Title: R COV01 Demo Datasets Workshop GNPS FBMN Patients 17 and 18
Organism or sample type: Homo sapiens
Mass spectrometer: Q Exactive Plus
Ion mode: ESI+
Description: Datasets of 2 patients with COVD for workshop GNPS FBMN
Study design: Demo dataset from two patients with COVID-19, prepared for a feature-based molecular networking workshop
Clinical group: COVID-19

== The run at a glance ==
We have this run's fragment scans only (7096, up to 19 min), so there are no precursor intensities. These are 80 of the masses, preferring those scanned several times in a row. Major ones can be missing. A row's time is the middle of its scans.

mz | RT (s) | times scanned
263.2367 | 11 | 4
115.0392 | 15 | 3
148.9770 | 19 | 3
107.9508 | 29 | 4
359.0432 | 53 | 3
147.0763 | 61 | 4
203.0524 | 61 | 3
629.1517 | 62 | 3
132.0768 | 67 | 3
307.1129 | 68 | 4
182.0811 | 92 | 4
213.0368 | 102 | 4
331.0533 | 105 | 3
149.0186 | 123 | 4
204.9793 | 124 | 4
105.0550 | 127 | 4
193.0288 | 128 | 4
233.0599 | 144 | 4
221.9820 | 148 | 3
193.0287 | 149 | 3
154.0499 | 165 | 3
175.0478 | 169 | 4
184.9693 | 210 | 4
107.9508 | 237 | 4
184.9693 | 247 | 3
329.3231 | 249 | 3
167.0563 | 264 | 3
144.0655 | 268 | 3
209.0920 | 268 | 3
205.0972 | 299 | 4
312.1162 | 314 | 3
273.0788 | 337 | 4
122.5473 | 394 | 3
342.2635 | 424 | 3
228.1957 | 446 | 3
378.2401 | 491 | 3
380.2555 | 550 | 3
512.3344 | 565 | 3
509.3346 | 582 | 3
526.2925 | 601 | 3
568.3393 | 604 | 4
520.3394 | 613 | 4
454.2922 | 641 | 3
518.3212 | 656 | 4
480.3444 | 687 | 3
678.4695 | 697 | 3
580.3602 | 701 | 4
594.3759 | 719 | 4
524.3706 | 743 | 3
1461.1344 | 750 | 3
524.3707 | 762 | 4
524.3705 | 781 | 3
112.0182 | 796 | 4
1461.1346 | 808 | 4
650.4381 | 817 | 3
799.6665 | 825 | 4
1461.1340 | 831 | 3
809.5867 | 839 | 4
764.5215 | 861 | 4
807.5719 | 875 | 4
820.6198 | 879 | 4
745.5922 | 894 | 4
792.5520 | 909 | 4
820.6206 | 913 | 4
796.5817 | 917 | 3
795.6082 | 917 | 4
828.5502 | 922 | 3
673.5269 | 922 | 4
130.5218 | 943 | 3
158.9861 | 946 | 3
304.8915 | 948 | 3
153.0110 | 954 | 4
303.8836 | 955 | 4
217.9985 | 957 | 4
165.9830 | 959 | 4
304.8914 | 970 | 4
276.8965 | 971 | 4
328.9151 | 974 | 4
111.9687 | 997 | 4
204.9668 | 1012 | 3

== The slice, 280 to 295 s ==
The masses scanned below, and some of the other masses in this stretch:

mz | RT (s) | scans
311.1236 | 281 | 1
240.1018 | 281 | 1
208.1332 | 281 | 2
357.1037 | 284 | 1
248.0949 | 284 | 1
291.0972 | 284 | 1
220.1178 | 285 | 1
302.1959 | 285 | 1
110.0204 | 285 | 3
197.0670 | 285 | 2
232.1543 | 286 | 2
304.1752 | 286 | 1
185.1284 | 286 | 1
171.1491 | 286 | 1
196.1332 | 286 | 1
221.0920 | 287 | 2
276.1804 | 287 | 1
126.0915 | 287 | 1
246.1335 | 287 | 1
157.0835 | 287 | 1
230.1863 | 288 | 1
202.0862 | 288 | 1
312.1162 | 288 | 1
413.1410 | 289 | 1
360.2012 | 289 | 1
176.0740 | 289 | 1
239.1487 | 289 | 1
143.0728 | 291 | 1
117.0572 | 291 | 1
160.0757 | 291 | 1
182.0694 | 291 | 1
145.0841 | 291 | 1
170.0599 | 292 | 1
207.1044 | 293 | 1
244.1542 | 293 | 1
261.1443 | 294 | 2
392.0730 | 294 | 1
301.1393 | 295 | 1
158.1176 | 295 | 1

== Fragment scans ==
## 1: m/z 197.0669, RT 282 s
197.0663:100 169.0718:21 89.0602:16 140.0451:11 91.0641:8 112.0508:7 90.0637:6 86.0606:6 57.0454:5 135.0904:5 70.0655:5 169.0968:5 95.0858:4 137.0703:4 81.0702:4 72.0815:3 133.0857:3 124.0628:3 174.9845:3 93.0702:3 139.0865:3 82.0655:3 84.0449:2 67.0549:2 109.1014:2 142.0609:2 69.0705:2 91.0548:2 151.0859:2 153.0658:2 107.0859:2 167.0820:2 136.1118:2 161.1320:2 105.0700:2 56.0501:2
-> Likely formula C7H8N4O3 ([M+H]+, ion C7H9N4O3+).
Peaks: 197.0663 C7H9N4O3+ precursor; 169.0718 C6H9N4O2+; 142.0609 C5H8N3O2+; 140.0451 C5H6N3O2+; 124.0628 C6H8N2O+•; 112.0508 C4H6N3O+; 86.0606 C4H8NO+; 84.0449 C4H6NO+; 82.0655 C5H8N+; 70.0655 C4H8N+; 69.0705 C5H9+; 67.0549 C5H7+; 57.0454 C2H5N2+; 56.0501 C3H6N+
Possible structures for C7H8N4O3 [M+H]+ (probability): 1,3-dimethyluric acid, Cn1c(=O)c2[nH]c(=O)[nH]c2n(C)c1=O (0.33); 1,9-dimethyluric acid, Cn1c(=O)[nH]c2c([nH]c(=O)n2C)c1=O (0.09); 1,7-dimethyluric acid, Cn1c(=O)[nH]c2[nH]c(=O)n(C)c2c1=O (0.03); 3,9-dimethyl-4H-purine-2,6,8-trione, CN1C(=O)N=C2C(=O)NC(=O)N(C)C21 (0.03); something else (0.52)

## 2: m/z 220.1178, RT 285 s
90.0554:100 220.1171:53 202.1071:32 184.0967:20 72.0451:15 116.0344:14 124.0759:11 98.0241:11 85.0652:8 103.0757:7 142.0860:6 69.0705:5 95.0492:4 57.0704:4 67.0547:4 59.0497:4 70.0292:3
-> [M+H]+, C9H17NO5, CC(C)(CO)C(O)C(=O)NCCC(=O)O, pantothenic acid [level 2]. (Organic oxygen compounds / Organooxygen compounds).
Peaks: 220.1171 C9H18NO5+ precursor; 202.1071 C9H16NO4+; 184.0967 C9H14NO3+; 142.0860 C7H12NO2+; 124.0759 C7H10NO+; 116.0344 C4H6NO3+ (*C(=O)NCCC(=O)O); 103.0757 C5H11O2+ (*C(O)C(C)(C)CO); 98.0241 C4H4NO2+; 95.0492 C6H7O+; 90.0554 C3H8NO2+; 85.0652 C5H9O+; 72.0451 C3H6NO+; 70.0292 C3H4NO+; 69.0705 C5H9+; 67.0547 C5H7+; 59.0497 C3H7O+; 57.0704 C4H9+

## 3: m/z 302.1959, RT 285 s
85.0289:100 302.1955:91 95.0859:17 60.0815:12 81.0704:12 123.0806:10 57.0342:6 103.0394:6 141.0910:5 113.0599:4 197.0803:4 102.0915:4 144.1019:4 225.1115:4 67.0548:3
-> [M+H]+ of CAR 8:1;O, C15H27NO5 (rule-based lipid annotation).
Peaks: 302.1955 C15H28NO5+ precursor; 141.0910 C8H13O2+; 123.0806 C8H11O+; 113.0599 C6H9O2+; 103.0394 C4H7O3+; 95.0859 C7H11+; 85.0289 C4H5O2+; 81.0704 C6H9+; 60.0815 C3H10N+; 57.0342 C3H5O+

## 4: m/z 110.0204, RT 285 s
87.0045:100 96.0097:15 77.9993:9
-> Likely inorganic or metal-containing ion. A better scan would help confirm this.

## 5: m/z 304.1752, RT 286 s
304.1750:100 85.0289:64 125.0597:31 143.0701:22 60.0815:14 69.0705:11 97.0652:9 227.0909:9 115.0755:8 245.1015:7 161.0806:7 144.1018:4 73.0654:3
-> Level 3: CAR 7:1;O2 | C14H25NO6 | [M+H]+.
Peaks: 304.1750 C14H26NO6+ precursor; 161.0806 C7H13O4+; 144.1018 C7H14NO2+; 143.0701 C7H11O3+; 125.0597 C7H9O2+; 115.0755 C6H11O2+; 97.0652 C6H9O+; 85.0289 C4H5O2+; 73.0654 C4H9O+; 69.0705 C5H9+; 60.0815 C3H10N+

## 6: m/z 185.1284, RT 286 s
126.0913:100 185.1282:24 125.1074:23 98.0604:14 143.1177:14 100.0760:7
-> Tentatively N-[3-(2-oxopyrrolidin-1-yl)propyl]acetamide, CC(=O)NCCCN1CCCC1=O or a related isomer (C9H16N2O2, [M+H]+).
Peaks: 185.1282 C9H17N2O2+ precursor; 143.1177 C7H15N2O+; 126.0913 C7H12NO+; 125.1074 C7H13N2+; 100.0760 C5H10NO+; 98.0604 C5H8NO+
Possible structures for C9H16N2O2 [M+H]+ (probability): N-[3-(2-oxopyrrolidin-1-yl)propyl]acetamide, CC(=O)NCCCN1CCCC1=O (0.45); something else (0.55)

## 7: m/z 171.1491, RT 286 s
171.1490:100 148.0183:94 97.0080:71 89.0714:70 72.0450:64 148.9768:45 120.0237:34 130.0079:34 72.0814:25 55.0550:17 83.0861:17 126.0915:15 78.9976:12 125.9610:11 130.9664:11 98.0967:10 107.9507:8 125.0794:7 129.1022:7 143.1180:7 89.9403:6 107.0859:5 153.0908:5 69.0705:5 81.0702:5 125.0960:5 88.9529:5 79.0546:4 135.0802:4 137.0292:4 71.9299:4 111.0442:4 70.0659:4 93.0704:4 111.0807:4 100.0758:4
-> Ion formula probably C9H19N2O+. This spectrum alone may not be enough to confirm it.

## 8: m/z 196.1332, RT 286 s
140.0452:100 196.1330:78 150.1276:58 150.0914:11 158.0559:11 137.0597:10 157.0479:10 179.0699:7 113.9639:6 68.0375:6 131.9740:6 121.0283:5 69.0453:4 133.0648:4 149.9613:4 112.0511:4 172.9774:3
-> Ion formula probably C11H18NO2+.

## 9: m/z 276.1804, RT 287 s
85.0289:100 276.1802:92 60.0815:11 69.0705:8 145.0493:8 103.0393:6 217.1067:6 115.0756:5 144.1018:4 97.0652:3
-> Level 3: CAR 6:0;O | C13H25NO5 | [M+H]+.
Peaks: 276.1802 C13H26NO5+ precursor; 217.1067 C10H17O5+; 145.0493 C6H9O4+; 115.0756 C6H11O2+; 103.0393 C4H7O3+; 85.0289 C4H5O2+; 69.0705 C5H9+; 60.0815 C3H10N+

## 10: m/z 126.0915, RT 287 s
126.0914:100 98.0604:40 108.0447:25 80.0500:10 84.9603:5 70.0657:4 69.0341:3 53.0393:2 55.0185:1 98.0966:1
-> Ion formula C7H12NO+; adduct and structure open. May be an in-source fragment.
Peaks: 126.0914 C7H12NO+ precursor; 98.0604 C5H8NO+; 80.0500 C5H6N+; 70.0657 C4H8N+; 69.0341 C4H5O+; 53.0393 C4H5+

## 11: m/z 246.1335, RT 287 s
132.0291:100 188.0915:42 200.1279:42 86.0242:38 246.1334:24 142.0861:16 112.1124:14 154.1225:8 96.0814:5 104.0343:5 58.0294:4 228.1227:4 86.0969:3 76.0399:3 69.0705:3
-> Ion formula C11H20NO5+; adduct and structure open. Likely class: Carboxylic acids and derivatives. May be an in-source fragment.
Peaks: 246.1334 C11H20NO5+ precursor; 200.1279 C10H18NO3+; 188.0915 C8H14NO4+; 154.1225 C9H16NO+; 142.0861 C7H12NO2+; 132.0291 C4H6NO4+; 112.1124 C7H14N+; 104.0343 C3H6NO3+; 96.0814 C6H10N+; 86.0242 C3H4NO2+; 58.0294 C2H4NO+

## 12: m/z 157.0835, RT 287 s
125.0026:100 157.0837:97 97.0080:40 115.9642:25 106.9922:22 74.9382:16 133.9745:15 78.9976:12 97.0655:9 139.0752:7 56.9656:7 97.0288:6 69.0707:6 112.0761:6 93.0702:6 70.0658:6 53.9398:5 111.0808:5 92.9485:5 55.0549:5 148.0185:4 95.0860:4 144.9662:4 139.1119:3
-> Ion formula probably C6H14NaO3+. Much of the strong signal is not assigned to this ion.

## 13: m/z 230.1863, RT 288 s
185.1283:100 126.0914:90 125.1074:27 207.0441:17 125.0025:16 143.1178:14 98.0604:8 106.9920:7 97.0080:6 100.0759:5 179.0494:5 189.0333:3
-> Ion formula C11H24N3O2+; adduct and structure open. Likely class: Carboxylic acids and derivatives.
Peaks: 185.1283 C9H17N2O2+; 143.1178 C7H15N2O+; 126.0914 C7H12NO+; 125.1074 C7H13N2+; 100.0759 C5H10NO+; 98.0604 C5H8NO+

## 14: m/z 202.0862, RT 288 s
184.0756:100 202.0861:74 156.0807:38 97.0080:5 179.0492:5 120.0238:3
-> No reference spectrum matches. No confident formula. Neutral losses: H2O to 184.0756, CH2O2 to 156.0807.

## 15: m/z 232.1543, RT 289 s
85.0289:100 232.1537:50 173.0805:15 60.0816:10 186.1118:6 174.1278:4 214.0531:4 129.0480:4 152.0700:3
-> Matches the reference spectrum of CAR 4:0: C11H22NO4, ion [M]+.
Peaks: 232.1537 C11H22NO4+ precursor; 173.0805 C8H13O4+; 85.0289 C4H5O2+; 60.0816 C3H10N+

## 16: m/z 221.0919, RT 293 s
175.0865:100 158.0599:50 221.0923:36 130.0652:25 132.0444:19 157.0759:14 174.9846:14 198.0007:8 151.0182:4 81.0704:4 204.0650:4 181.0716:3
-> Likely formula C11H12N2O3 ([M+H]+, ion C11H13N2O3+).
Peaks: 221.0923 C11H13N2O3+ precursor; 175.0865 C10H11N2O+; 158.0599 C10H8NO+; 157.0759 C10H9N2+; 132.0444 C8H6NO+; 130.0652 C9H8N+; 81.0704 C6H9+
Possible structures for C11H12N2O3 [M+H]+ (probability): Oxindolylalanine, NC(CC1C(=O)Nc2ccccc21)C(=O)O (0.37); O=C(O)C1CC2c3ccccc3NOC2N1 (0.04); 2-(3-amino-2-oxo-3,4-dihydro-1H-quinolin-4-yl)acetic acid, NC1C(=O)Nc2ccccc2C1CC(=O)O (0.04); O=C(O)C1CC2(O)c3ccccc3NC2N1 (0.03); something else (0.52)

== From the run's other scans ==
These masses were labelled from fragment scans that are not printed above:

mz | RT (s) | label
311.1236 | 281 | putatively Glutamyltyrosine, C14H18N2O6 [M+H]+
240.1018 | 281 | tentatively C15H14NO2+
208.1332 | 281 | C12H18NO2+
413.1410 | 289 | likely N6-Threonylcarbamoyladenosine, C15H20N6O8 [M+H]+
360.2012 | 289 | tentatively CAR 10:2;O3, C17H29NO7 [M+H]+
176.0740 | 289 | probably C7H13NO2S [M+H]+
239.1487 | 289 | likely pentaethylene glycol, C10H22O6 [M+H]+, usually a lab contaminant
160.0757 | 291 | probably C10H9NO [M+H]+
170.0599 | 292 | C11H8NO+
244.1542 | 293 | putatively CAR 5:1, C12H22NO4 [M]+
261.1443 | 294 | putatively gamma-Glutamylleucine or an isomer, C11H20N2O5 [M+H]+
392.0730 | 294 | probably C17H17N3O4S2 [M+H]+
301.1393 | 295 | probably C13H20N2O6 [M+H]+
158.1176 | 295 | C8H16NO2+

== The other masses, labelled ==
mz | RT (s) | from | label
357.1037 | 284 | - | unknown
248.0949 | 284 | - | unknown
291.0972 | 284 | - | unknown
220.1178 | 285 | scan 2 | putatively pantothenic acid, C9H17NO5 [M+H]+
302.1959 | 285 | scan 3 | CAR 8:1;O, C15H27NO5 [M+H]+
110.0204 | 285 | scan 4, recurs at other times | probably an inorganic or metal-containing ion (perhaps background, or a peak's tail)
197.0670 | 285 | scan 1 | probably C7H8N4O3 [M+H]+
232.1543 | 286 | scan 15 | putatively CAR 4:0, C11H22NO4 [M]+
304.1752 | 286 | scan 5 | CAR 7:1;O2, C14H25NO6 [M+H]+
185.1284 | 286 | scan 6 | tentatively N-[3-(2-oxopyrrolidin-1-yl)propyl]acetamide or an isomer, C9H16N2O2 [M+H]+
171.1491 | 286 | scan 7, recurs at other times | tentatively C9H19N2O+ (perhaps background, or a peak's tail)
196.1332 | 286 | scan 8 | tentatively C11H18NO2+
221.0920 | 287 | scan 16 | probably C11H12N2O3 [M+H]+
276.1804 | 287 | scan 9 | CAR 6:0;O, C13H25NO5 [M+H]+
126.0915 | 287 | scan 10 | C7H12NO+
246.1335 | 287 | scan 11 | C11H20NO5+
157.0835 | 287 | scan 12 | tentatively C6H14NaO3+ (the spectrum may be mixed)
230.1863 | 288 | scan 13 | C11H24N3O2+
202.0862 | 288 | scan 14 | unknown
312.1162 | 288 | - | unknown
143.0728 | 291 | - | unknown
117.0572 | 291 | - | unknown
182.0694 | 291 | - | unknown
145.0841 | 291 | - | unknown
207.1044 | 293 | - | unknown